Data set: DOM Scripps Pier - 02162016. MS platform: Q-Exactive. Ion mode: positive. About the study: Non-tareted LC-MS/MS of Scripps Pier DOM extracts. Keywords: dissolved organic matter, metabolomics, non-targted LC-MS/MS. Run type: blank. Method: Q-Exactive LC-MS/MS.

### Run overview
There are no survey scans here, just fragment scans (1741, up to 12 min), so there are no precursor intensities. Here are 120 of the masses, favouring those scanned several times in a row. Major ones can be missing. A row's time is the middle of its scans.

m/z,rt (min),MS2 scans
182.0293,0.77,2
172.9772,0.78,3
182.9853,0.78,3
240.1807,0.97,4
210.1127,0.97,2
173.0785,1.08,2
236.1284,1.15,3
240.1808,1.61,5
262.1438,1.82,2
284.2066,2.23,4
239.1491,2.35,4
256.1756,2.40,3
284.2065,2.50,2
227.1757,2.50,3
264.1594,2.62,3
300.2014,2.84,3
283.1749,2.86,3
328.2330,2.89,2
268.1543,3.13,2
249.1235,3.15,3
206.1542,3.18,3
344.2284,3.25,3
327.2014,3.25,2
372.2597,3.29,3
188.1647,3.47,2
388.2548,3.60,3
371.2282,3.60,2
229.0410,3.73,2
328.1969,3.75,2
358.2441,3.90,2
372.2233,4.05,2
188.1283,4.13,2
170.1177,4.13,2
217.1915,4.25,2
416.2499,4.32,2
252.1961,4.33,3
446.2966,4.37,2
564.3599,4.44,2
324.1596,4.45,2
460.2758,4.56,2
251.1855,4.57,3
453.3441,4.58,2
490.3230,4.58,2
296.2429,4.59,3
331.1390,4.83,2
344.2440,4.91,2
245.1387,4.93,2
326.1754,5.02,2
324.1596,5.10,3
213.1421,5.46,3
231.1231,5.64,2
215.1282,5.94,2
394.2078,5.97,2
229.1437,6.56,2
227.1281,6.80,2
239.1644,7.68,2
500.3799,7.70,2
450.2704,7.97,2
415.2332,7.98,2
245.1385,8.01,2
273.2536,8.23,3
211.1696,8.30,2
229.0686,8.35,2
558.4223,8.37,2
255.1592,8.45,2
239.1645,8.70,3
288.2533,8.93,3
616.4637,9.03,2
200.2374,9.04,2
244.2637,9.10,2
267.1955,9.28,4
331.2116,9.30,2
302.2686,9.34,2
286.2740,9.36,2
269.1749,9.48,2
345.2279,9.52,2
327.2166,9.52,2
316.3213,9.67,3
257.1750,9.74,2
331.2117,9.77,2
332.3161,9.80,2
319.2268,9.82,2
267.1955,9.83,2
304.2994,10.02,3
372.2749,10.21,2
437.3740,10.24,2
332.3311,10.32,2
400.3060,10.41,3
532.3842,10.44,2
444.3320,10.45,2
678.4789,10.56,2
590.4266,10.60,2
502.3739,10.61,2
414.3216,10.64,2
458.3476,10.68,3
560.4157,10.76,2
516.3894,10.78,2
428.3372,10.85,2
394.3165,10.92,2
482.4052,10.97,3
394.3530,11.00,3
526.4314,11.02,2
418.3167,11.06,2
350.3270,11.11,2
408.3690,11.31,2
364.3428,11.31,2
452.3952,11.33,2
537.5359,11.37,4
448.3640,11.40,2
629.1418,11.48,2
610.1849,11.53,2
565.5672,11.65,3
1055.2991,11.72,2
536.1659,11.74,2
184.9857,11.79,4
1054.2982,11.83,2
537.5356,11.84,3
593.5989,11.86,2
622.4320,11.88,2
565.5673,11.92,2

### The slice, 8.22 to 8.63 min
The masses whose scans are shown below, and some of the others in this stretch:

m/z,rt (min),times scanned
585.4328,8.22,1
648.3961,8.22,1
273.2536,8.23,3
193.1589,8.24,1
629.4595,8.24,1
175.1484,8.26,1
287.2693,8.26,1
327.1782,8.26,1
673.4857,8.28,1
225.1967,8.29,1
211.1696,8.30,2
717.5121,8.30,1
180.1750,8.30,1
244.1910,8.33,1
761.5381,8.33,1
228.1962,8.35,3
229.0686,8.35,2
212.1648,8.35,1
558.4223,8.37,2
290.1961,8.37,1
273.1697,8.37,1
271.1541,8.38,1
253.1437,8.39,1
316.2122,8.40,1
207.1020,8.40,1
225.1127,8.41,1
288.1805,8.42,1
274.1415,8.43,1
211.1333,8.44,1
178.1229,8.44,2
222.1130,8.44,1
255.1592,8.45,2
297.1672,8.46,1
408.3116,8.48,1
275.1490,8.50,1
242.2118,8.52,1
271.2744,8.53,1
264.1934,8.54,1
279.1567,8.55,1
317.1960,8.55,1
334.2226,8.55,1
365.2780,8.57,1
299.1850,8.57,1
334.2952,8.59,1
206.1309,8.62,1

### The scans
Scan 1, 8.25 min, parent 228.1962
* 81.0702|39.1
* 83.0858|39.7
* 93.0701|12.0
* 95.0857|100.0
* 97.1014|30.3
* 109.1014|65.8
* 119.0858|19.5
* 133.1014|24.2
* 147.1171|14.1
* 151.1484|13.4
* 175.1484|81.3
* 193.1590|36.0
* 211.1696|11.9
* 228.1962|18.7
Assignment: The ion is C13H26NO2+.
Fragment ions: 228.1962 precursor | 211.1696 C13H23O2+ loss of NH3 | 193.1590 C13H21O+ loss of H2O + NH3 | 175.1484 C13H19+ loss of 2 H2O + NH3 | 151.1484 C11H19+ loss of C2H7NO2 | 147.1171 C11H15+ | 133.1014 C10H13+ | 119.0858 C9H11+ | 109.1014 C8H13+ | 97.1014 C7H13+ | 95.0857 C7H11+ | 93.0701 C7H9+ | 83.0858 C6H11+ | 81.0702 C6H9+

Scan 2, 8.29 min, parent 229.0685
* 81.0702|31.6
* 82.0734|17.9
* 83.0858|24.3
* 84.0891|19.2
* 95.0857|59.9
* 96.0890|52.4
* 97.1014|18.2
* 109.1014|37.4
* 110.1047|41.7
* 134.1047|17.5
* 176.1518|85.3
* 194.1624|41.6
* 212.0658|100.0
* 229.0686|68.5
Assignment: Best ion formula, uncertain: C14H13OS+.

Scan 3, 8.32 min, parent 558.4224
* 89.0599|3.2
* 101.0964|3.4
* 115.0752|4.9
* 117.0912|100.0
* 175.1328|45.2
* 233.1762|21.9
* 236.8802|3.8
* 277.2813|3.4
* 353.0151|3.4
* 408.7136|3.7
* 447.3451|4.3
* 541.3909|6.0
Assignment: Tentatively PPG (9), CC(O)COC(C)COC(C)COC(C)COC(C)COC(C)COC(C)COC(C)COC(C)CO (C27H56O10, [M+NH4]+). Class: Organooxygen compounds.
Candidates for C27H56O10 [M+NH4]+, with the chance of each: PPG (9), CC(O)COC(C)COC(C)COC(C)COC(C)COC(C)COC(C)COC(C)COC(C)CO (0.66) | something else (0.34)
Fragment ions: 175.1328 C9H19O3+ | 117.0912 C6H13O2+ | 115.0752 C6H11O2+

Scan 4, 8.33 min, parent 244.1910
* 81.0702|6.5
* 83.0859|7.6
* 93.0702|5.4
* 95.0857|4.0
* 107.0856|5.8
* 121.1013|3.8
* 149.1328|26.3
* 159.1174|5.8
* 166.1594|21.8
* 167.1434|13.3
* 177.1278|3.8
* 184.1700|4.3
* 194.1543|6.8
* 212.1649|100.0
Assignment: Ion C13H26NO3+, likely [M+H]+ of C13H25NO3; structure open. Class: Fatty Acyls.
Fragment ions: 212.1649 C12H22NO2+ loss of CH4O | 194.1543 C12H20NO+ | 184.1700 C11H22NO+ loss of C2H4O2 | 167.1434 C11H19O+ loss of C2H7NO2 | 166.1594 C11H20N+ loss of C2H6O3 | 159.1174 C12H15+ | 149.1328 C11H17+ | 107.0856 C8H11+ | 93.0702 C7H9+ | 83.0859 C6H11+ | 81.0702 C6H9+

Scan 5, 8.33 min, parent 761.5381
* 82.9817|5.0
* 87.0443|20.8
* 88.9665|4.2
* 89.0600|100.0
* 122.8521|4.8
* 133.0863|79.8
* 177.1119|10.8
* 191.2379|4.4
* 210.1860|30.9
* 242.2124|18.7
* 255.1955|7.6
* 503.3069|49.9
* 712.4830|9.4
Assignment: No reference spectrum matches. No formula scored well. Fragments with one fitting formula: 133.0863 C6H13O3+, 89.0600 C4H9O2+, 87.0443 C4H7O2+. Often a marker: 133.0863 (polyethylene glycol unit), 89.0600 (polyethylene glycol unit); isomers are possible.

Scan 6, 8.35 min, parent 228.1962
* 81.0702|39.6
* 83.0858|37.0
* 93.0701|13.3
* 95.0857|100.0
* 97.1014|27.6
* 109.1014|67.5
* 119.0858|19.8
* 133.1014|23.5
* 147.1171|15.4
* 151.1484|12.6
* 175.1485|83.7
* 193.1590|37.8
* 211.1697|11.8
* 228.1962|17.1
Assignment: The ion is C13H26NO2+.
Fragment ions: 228.1962 precursor | 211.1697 C13H23O2+ loss of NH3 | 193.1590 C13H21O+ loss of H2O + NH3 | 175.1485 C13H19+ loss of 2 H2O + NH3 | 151.1484 C11H19+ loss of C2H7NO2 | 147.1171 C11H15+ | 133.1014 C10H13+ | 119.0858 C9H11+ | 109.1014 C8H13+ | 97.1014 C7H13+ | 95.0857 C7H11+ | 93.0701 C7H9+ | 83.0858 C6H11+ | 81.0702 C6H9+

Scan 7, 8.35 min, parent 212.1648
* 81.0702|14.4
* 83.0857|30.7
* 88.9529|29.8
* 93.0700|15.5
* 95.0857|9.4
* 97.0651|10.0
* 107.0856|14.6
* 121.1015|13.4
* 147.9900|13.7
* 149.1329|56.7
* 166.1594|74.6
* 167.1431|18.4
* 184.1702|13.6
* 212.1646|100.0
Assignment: The ion is C12H22NO2+.
Fragment ions: 212.1646 precursor | 184.1702 C11H22NO+ loss of CO | 167.1431 C11H19O+ loss of CH3NO | 166.1594 C11H20N+ loss of CH2O2 | 149.1329 C11H17+ loss of CH5NO2 | 121.1015 C9H13+ loss of C3H9NO2 | 107.0856 C8H11+ | 97.0651 C6H9O+ | 95.0857 C7H11+ | 93.0700 C7H9+ | 83.0857 C6H11+ | 81.0702 C6H9+

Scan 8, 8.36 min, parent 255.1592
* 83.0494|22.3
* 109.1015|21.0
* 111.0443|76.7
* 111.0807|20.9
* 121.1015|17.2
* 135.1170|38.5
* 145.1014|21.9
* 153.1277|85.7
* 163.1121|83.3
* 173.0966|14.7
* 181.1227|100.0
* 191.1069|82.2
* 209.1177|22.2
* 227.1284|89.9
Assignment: The ion is C14H23O4+.
Fragment ions: 227.1284 C12H19O4+ loss of C2H4 | 209.1177 C12H17O3+ loss of C2H6O | 191.1069 C12H15O2+ | 181.1227 C11H17O2+ loss of C3H6O2 | 173.0966 C12H13O+ | 163.1121 C11H15O+ loss of C3H8O3 | 153.1277 C10H17O+ | 145.1014 C11H13+ | 135.1170 C10H15+ | 121.1015 C9H13+ | 111.0807 C7H11O+ | 111.0443 C6H7O2+ | 109.1015 C8H13+ | 83.0494 C5H7O+

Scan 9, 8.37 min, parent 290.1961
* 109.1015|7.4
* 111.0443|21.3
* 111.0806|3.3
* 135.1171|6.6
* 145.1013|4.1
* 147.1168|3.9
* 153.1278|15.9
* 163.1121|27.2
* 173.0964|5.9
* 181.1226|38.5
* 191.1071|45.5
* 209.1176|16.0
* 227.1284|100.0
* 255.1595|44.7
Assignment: Level 3: related to the [M+NH4]+ ion of 4-Oxododecanedioic acid, O=C(O)CCCCCCCC(=O)CCC(=O)O, with +C2H4 (+28.0313 Da). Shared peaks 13, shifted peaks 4. Formula C14H24O5, [M+NH4]+. Treat the relationship as a lead only.
Fragment ions: 255.1595 C14H23O4+ loss of H2O + NH3 | 227.1284 C12H19O4+ | 209.1176 C12H17O3+ | 191.1071 C12H15O2+ | 181.1226 C11H17O2+ | 173.0964 C12H13O+ | 163.1121 C11H15O+ | 153.1278 C10H17O+ | 147.1168 C11H15+ | 145.1013 C11H13+ | 135.1171 C10H15+ | 111.0806 C7H11O+ | 111.0443 C6H7O2+ | 109.1015 C8H13+

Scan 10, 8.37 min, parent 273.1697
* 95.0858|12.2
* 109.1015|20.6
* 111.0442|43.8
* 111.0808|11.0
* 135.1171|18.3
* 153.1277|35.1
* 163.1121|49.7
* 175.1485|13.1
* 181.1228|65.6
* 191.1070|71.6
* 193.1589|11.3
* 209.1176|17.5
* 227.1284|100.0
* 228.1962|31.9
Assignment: Comes out with scan 9, and together they fit one molecule, C14H24O5, as [M+NH4]+ there and [M+H]+ here. That would make the ion C14H25O5+.
Fragment ions: 227.1284 C12H19O4+ loss of C2H6O | 209.1176 C12H17O3+ | 193.1589 C13H21O+ loss of CH4O4 | 191.1070 C12H15O2+ | 181.1228 C11H17O2+ loss of C3H8O3 | 175.1485 C13H19+ | 163.1121 C11H15O+ | 153.1277 C10H17O+ | 135.1171 C10H15+ | 111.0808 C7H11O+ | 111.0442 C6H7O2+ | 109.1015 C8H13+ | 95.0858 C7H11+

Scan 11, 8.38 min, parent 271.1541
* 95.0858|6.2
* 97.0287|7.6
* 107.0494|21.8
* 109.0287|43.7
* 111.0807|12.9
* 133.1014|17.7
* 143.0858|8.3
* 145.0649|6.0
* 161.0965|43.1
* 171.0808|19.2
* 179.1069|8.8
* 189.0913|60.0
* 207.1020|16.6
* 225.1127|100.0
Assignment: The ion is C14H23O5+.
Fragment ions: 225.1127 C12H17O4+ loss of C2H6O | 207.1020 C12H15O3+ | 189.0913 C12H13O2+ | 179.1069 C11H15O2+ loss of C3H8O3 | 171.0808 C12H11O+ | 161.0965 C11H13O+ | 145.0649 C10H9O+ | 143.0858 C11H11+ | 133.1014 C10H13+ | 111.0807 C7H11O+ | 109.0287 C6H5O2+ | 107.0494 C7H7O+ | 97.0287 C5H5O2+ | 95.0858 C7H11+

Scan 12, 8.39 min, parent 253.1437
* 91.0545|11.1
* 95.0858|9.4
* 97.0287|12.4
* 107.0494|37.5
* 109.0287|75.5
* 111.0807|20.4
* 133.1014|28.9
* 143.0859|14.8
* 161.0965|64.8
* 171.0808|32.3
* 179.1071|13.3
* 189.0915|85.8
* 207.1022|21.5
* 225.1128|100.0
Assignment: Ion C14H21O4+, likely [M+H]+ of C14H20O4; structure open.
Candidates for C14H20O4 [M+H]+, with the chance of each: ethyl 7-(3,5-dioxocyclopenten-1-yl)heptanoate, CCOC(=O)CCCCCCC1=CC(=O)CC1=O (0.08) | CCOC(=O)CCCCCCC1C(=O)C=CC1=O (in silico) (0.08) | something else (0.84)
Fragment ions: 225.1128 C12H17O4+ loss of C2H4 | 207.1022 C12H15O3+ loss of C2H6O | 189.0915 C12H13O2+ | 179.1071 C11H15O2+ loss of C3H6O2 | 171.0808 C12H11O+ | 161.0965 C11H13O+ loss of C3H8O3 | 143.0859 C11H11+ | 133.1014 C10H13+ | 111.0807 C7H11O+ | 109.0287 C6H5O2+ | 107.0494 C7H7O+ | 97.0287 C5H5O2+ | 95.0858 C7H11+ | 91.0545 C7H7+

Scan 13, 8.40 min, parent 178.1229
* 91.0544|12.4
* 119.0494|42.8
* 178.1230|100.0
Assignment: The ion is C11H16NO+.
Fragment ions: 178.1230 precursor | 119.0494 C8H7O+ loss of C3H9N | 91.0544 C7H7+ loss of C4H9NO

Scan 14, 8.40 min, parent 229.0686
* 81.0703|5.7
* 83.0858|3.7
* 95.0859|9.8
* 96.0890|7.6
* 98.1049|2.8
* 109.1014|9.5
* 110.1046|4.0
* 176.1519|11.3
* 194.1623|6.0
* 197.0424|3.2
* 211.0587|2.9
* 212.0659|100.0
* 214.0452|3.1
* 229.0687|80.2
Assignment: Best ion formula, uncertain: C14H13OS+.
Fragment ions: 229.0687 precursor | 212.0659 C14H12S+• | 81.0703 C6H9+

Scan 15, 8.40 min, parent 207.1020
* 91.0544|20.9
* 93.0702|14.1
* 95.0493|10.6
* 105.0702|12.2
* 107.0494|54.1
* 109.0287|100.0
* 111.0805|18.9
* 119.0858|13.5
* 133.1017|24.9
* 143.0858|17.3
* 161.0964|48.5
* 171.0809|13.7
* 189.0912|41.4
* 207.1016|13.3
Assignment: The ion is C12H15O3+.
Fragment ions: 207.1016 precursor | 189.0912 C12H13O2+ loss of H2O | 171.0809 C12H11O+ loss of 2 H2O | 161.0964 C11H13O+ loss of CH2O2 | 143.0858 C11H11+ loss of CH2O2 + H2O | 133.1017 C10H13+ loss of C2H2O3 | 119.0858 C9H11+ loss of C3H4O3 | 111.0805 C7H11O+ loss of C5H4O2 | 109.0287 C6H5O2+ loss of C6H10O | 107.0494 C7H7O+ | 105.0702 C8H9+ | 95.0493 C6H7O+ | 93.0702 C7H9+ | 91.0544 C7H7+

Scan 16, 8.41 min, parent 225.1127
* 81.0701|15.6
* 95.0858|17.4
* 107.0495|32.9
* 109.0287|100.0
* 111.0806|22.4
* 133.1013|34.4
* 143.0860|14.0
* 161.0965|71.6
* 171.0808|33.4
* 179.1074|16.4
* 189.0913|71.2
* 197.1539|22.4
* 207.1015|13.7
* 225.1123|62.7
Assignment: The ion is C12H17O4+.
Fragment ions: 225.1123 precursor | 207.1015 C12H15O3+ loss of H2O | 189.0913 C12H13O2+ loss of 2 H2O | 179.1074 C11H15O2+ loss of CH2O2 | 171.0808 C12H11O+ loss of 3 H2O | 161.0965 C11H13O+ loss of CH2O2 + H2O | 143.0860 C11H11+ | 133.1013 C10H13+ loss of C2H4O4 | 111.0806 C7H11O+ | 109.0287 C6H5O2+ | 107.0495 C7H7O+ | 95.0858 C7H11+ | 81.0701 C6H9+

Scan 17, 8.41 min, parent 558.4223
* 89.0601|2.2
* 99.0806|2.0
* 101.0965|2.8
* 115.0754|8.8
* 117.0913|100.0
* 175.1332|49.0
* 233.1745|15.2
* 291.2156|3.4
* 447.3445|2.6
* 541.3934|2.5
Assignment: Tentatively PPG (9), CC(O)COC(C)COC(C)COC(C)COC(C)COC(C)COC(C)COC(C)COC(C)CO (C27H56O10, [M+NH4]+).
Candidates for C27H56O10 [M+NH4]+, with the chance of each: PPG (9), CC(O)COC(C)COC(C)COC(C)COC(C)COC(C)COC(C)COC(C)COC(C)CO (0.67) | something else (0.33)
Fragment ions: 233.1745 C12H25O4+ | 175.1332 C9H19O3+ | 117.0913 C6H13O2+ | 115.0754 C6H11O2+

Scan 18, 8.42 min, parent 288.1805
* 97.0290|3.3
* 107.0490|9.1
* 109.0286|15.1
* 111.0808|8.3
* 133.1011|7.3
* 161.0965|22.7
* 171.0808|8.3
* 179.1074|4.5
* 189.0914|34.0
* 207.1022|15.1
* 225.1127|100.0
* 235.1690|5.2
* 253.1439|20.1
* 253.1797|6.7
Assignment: Ion C14H26NO5+, likely [M+NH4]+ of C14H22O5; structure open.
Fragment ions: 253.1439 C14H21O4+ loss of H2O + NH3 | 225.1127 C12H17O4+ | 207.1022 C12H15O3+ | 189.0914 C12H13O2+ | 179.1074 C11H15O2+ | 171.0808 C12H11O+ | 161.0965 C11H13O+ | 133.1011 C10H13+ | 111.0808 C7H11O+ | 109.0286 C6H5O2+ | 107.0490 C7H7O+

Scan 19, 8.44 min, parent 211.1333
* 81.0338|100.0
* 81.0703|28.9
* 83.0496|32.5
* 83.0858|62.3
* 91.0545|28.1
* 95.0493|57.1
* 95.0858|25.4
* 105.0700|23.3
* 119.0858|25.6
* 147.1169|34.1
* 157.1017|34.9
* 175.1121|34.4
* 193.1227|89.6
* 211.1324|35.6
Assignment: The ion is C12H19O3+.
Candidates for C12H18O3 [M+H]+, with the chance of each: 2-furan-octanoic acid, O=C(O)CCCCCCCc1ccco1 (0.47) | something else (0.53)
Fragment ions: 211.1324 precursor | 193.1227 C12H17O2+ loss of H2O | 175.1121 C12H15O+ loss of 2 H2O | 157.1017 C12H13+ loss of 3 H2O | 147.1169 C11H15+ loss of CH2O2 + H2O | 119.0858 C9H11+ loss of C3H8O3 | 105.0700 C8H9+ | 95.0858 C7H11+ | 95.0493 C6H7O+ | 91.0545 C7H7+ | 83.0858 C6H11+ | 83.0496 C5H7O+ | 81.0703 C6H9+ | 81.0338 C5H5O+

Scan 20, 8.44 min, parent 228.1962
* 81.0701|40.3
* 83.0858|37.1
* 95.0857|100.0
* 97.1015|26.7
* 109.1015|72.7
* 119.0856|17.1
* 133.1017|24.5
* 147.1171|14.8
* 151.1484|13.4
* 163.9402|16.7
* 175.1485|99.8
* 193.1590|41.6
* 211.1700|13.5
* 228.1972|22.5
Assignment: The ion is C13H26NO2+.
Fragment ions: 228.1972 precursor | 211.1700 C13H23O2+ loss of NH3 | 193.1590 C13H21O+ loss of H2O + NH3 | 175.1485 C13H19+ loss of 2 H2O + NH3 | 151.1484 C11H19+ loss of C2H7NO2 | 147.1171 C11H15+ | 133.1017 C10H13+ | 119.0856 C9H11+ | 109.1015 C8H13+ | 97.1015 C7H13+ | 95.0857 C7H11+ | 83.0858 C6H11+ | 81.0701 C6H9+

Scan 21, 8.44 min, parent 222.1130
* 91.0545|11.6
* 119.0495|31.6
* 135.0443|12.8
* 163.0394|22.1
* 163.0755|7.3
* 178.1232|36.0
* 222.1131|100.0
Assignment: The ion is C12H16NO3+.
Fragment ions: 222.1131 precursor | 178.1232 C11H16NO+ loss of CO2 | 163.0755 C10H11O2+ loss of C2H5NO | 163.0394 C9H7O3+ loss of C3H9N | 135.0443 C8H7O2+ loss of C4H9NO | 119.0495 C8H7O+ | 91.0545 C7H7+

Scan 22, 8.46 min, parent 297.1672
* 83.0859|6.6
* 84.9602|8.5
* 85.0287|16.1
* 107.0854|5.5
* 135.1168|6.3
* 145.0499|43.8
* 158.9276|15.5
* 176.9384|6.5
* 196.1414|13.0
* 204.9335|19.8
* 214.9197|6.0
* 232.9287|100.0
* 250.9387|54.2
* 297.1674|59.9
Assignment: Reads as inorganic or metal-containing ion.

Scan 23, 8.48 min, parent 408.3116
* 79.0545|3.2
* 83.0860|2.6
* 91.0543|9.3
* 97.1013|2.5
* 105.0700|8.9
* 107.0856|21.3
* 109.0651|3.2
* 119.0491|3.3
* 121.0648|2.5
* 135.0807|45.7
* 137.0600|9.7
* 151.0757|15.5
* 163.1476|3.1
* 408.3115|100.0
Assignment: Best ion formula, uncertain: C24H42NO4+.
Fragment ions: 408.3115 precursor | 163.1476 C12H19+ | 151.0757 C9H11O2+ | 137.0600 C8H9O2+ | 135.0807 C9H11O+ | 121.0648 C8H9O+ | 119.0491 C8H7O+ | 109.0651 C7H9O+ | 107.0856 C8H11+ | 105.0700 C8H9+ | 97.1013 C7H13+ | 91.0543 C7H7+ | 83.0860 C6H11+ | 79.0545 C6H7+

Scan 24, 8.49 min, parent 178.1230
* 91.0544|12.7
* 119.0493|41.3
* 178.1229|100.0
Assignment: The ion is C11H16NO+.
Candidates for C11H16NO [M]+, with the chance of each: trimethyl(phenacyl)azanium, C[N+](C)(C)CC(=O)c1ccccc1 (0.28) | (2-formylphenyl)methyl-trimethylazanium, C[N+](C)(C)Cc1ccccc1C=O (0.18) | [(E)-2-(4-hydroxyphenyl)ethenyl]-trimethylazanium, C[N+](C)(C)C=Cc1ccc(O)cc1 (0.13) | trimethyl-(4-methylbenzoyl)azanium, Cc1ccc(C(=O)[N+](C)(C)C)cc1 (0.05) | something else (0.36)
Fragment ions: 178.1229 precursor | 119.0493 C8H7O+ loss of C3H9N | 91.0544 C7H7+ loss of C4H9NO

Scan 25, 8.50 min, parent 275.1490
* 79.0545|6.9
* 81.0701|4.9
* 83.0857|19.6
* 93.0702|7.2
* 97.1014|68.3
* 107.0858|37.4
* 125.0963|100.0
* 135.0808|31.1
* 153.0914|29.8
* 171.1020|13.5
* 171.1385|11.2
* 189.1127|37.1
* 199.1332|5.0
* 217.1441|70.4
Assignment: Ion C13H23O6+, likely [M+H]+ of C13H22O6; structure open.
Candidates for C13H22O6 [M+H]+, with the chance of each: CCOC(=O)CCCCCCCC(=O)OCC(=O)O (in silico) (0.19) | something else (0.81)
Fragment ions: 217.1441 C11H21O4+ loss of C2H2O2 | 199.1332 C11H19O3+ loss of C2H4O3 | 189.1127 C9H17O4+ loss of C4H6O2 | 171.1385 C10H19O2+ | 171.1020 C9H15O3+ | 153.0914 C9H13O2+ | 135.0808 C9H11O+ | 125.0963 C8H13O+ | 107.0858 C8H11+ | 97.1014 C7H13+ | 93.0702 C7H9+ | 83.0857 C6H11+ | 81.0701 C6H9+ | 79.0545 C6H7+

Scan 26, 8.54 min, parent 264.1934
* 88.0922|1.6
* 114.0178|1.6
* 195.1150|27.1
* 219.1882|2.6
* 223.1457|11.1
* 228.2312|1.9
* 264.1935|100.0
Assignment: The ion is C14H27NNaO2+. This ion alone may not settle the call.

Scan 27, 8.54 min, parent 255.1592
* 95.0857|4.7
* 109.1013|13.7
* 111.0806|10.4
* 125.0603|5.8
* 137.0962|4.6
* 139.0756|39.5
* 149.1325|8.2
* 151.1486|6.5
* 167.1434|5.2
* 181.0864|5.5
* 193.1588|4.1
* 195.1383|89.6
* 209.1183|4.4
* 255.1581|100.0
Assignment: Appears at about the same time as scan 9, and together they fit one molecule, C14H24O5, as [M+NH4]+ there and [M+H-H2O]+ here. The ion is then C14H23O4+.
Fragment ions: 255.1581 precursor | 209.1183 C12H17O3+ loss of C2H6O | 195.1383 C12H19O2+ loss of C2H4O2 | 193.1588 C13H21O+ loss of CH2O3 | 181.0864 C10H13O3+ loss of C4H10O | 167.1434 C11H19O+ loss of C3H4O3 | 151.1486 C11H19+ | 149.1325 C11H17+ | 139.0756 C8H11O2+ | 137.0962 C9H13O+ | 125.0603 C7H9O2+ | 111.0806 C7H11O+ | 109.1013 C8H13+ | 95.0857 C7H11+

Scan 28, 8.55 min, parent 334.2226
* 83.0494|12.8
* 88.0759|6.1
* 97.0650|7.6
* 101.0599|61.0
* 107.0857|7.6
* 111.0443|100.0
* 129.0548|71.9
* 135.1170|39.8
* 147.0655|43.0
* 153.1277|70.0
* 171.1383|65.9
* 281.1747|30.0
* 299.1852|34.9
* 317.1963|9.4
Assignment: The ion is C16H32NO6+.
Fragment ions: 317.1963 C16H29O6+ loss of NH3 | 299.1852 C16H27O5+ loss of H2O + NH3 | 281.1747 C16H25O4+ loss of 2 H2O + NH3 | 171.1383 C10H19O2+ | 153.1277 C10H17O+ | 147.0655 C6H11O4+ | 135.1170 C10H15+ | 129.0548 C6H9O3+ | 111.0443 C6H7O2+ | 107.0857 C8H11+ | 101.0599 C5H9O2+ | 97.0650 C6H9O+ | 83.0494 C5H7O+

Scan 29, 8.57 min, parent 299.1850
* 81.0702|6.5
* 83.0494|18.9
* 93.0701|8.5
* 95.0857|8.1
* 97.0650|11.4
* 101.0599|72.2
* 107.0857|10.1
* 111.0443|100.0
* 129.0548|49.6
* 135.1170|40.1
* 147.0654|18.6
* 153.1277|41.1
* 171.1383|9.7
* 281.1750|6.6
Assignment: The ion is C16H27O5+.
Fragment ions: 281.1750 C16H25O4+ loss of H2O | 171.1383 C10H19O2+ | 153.1277 C10H17O+ | 147.0654 C6H11O4+ | 135.1170 C10H15+ | 129.0548 C6H9O3+ | 111.0443 C6H7O2+ | 107.0857 C8H11+ | 101.0599 C5H9O2+ | 97.0650 C6H9O+ | 95.0857 C7H11+ | 93.0701 C7H9+ | 83.0494 C5H7O+ | 81.0702 C6H9+

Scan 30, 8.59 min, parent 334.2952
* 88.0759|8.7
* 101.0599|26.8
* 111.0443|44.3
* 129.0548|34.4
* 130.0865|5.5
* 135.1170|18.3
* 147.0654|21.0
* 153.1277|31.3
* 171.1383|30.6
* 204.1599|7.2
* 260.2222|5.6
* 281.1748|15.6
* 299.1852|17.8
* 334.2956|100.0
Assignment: Best ion formula, uncertain: C18H40NO4+.
Fragment ions: 334.2956 precursor | 260.2222 C14H30NO3+ loss of C4H10O | 204.1599 C10H22NO3+ | 171.1383 C10H19O2+ | 153.1277 C10H17O+ | 147.0654 C6H11O4+ | 135.1170 C10H15+ | 130.0865 C6H12NO2+ | 129.0548 C6H9O3+ | 111.0443 C6H7O2+ | 101.0599 C5H9O2+ | 88.0759 C4H10NO+

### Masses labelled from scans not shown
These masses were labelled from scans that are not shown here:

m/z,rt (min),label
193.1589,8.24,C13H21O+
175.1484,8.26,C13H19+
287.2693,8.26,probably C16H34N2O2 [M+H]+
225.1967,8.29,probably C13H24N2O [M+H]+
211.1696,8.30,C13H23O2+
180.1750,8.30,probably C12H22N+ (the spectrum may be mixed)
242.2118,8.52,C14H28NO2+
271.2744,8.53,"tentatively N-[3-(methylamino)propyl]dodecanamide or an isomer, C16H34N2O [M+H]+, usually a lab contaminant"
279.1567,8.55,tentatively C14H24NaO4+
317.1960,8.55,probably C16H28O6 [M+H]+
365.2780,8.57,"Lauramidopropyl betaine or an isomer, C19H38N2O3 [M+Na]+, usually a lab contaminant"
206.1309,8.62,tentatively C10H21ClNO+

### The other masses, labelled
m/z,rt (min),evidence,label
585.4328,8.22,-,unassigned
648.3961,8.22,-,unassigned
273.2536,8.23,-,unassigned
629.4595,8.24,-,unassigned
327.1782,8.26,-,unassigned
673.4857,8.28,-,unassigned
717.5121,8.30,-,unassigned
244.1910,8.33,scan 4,probably C13H25NO3 [M+H]+
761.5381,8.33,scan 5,unassigned
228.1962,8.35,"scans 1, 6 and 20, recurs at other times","C13H26NO2+ (perhaps background, or a peak's tail)"
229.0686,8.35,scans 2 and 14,tentatively C14H13OS+
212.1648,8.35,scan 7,C12H22NO2+
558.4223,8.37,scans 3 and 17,"tentatively PPG (9), C27H56O10 [M+NH4]+, usually a lab contaminant"
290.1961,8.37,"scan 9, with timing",probably [M+NH4]+ of the molecule that gives 273.1697 (C14H24O5)
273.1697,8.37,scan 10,probably C14H24O5 [M+H]+
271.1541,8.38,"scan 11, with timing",probably [M+H]+ of the molecule that gives 288.1805 (C14H22O5)
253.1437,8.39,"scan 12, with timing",probably [M+H-H2O]+ of the molecule that gives 288.1805 (C14H22O5)
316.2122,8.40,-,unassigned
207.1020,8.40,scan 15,C12H15O3+
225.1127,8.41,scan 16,C12H17O4+
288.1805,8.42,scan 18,probably C14H22O5 [M+NH4]+
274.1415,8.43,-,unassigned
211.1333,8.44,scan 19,C12H19O3+
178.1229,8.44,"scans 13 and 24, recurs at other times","C11H16NO+ (perhaps background, or a peak's tail)"
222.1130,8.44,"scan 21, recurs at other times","C12H16NO3+ (perhaps background, or a peak's tail)"
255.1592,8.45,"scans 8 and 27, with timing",probably [M+H-H2O]+ of the molecule that gives 273.1697 (C14H24O5)
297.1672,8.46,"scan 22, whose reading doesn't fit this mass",unassigned
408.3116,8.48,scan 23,tentatively C24H42NO4+
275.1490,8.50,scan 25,probably C13H22O6 [M+H]+
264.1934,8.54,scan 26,probably C14H27NNaO2+
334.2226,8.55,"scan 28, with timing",probably [M+NH4]+ of the molecule that gives 317.1960 (C16H28O6)
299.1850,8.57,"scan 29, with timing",probably [M+H-H2O]+ of the molecule that gives 317.1960 (C16H28O6)
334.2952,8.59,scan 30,tentatively C18H40NO4+

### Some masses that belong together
- At 8.37 min, 3 masses probably come from one molecule, C14H24O5: 273.1697 [M+H]+, 290.1961 [M+NH4]+ and 255.1592 [M+H-H2O]+.
- At 8.42 min, 3 masses probably come from one molecule, C14H22O5: 288.1805 [M+NH4]+, 271.1541 [M+H]+ and 253.1437 [M+H-H2O]+.
- At 8.55 min, 3 masses probably come from one molecule, C16H28O6: 317.1960 [M+H]+, 334.2226 [M+NH4]+ and 299.1850 [M+H-H2O]+.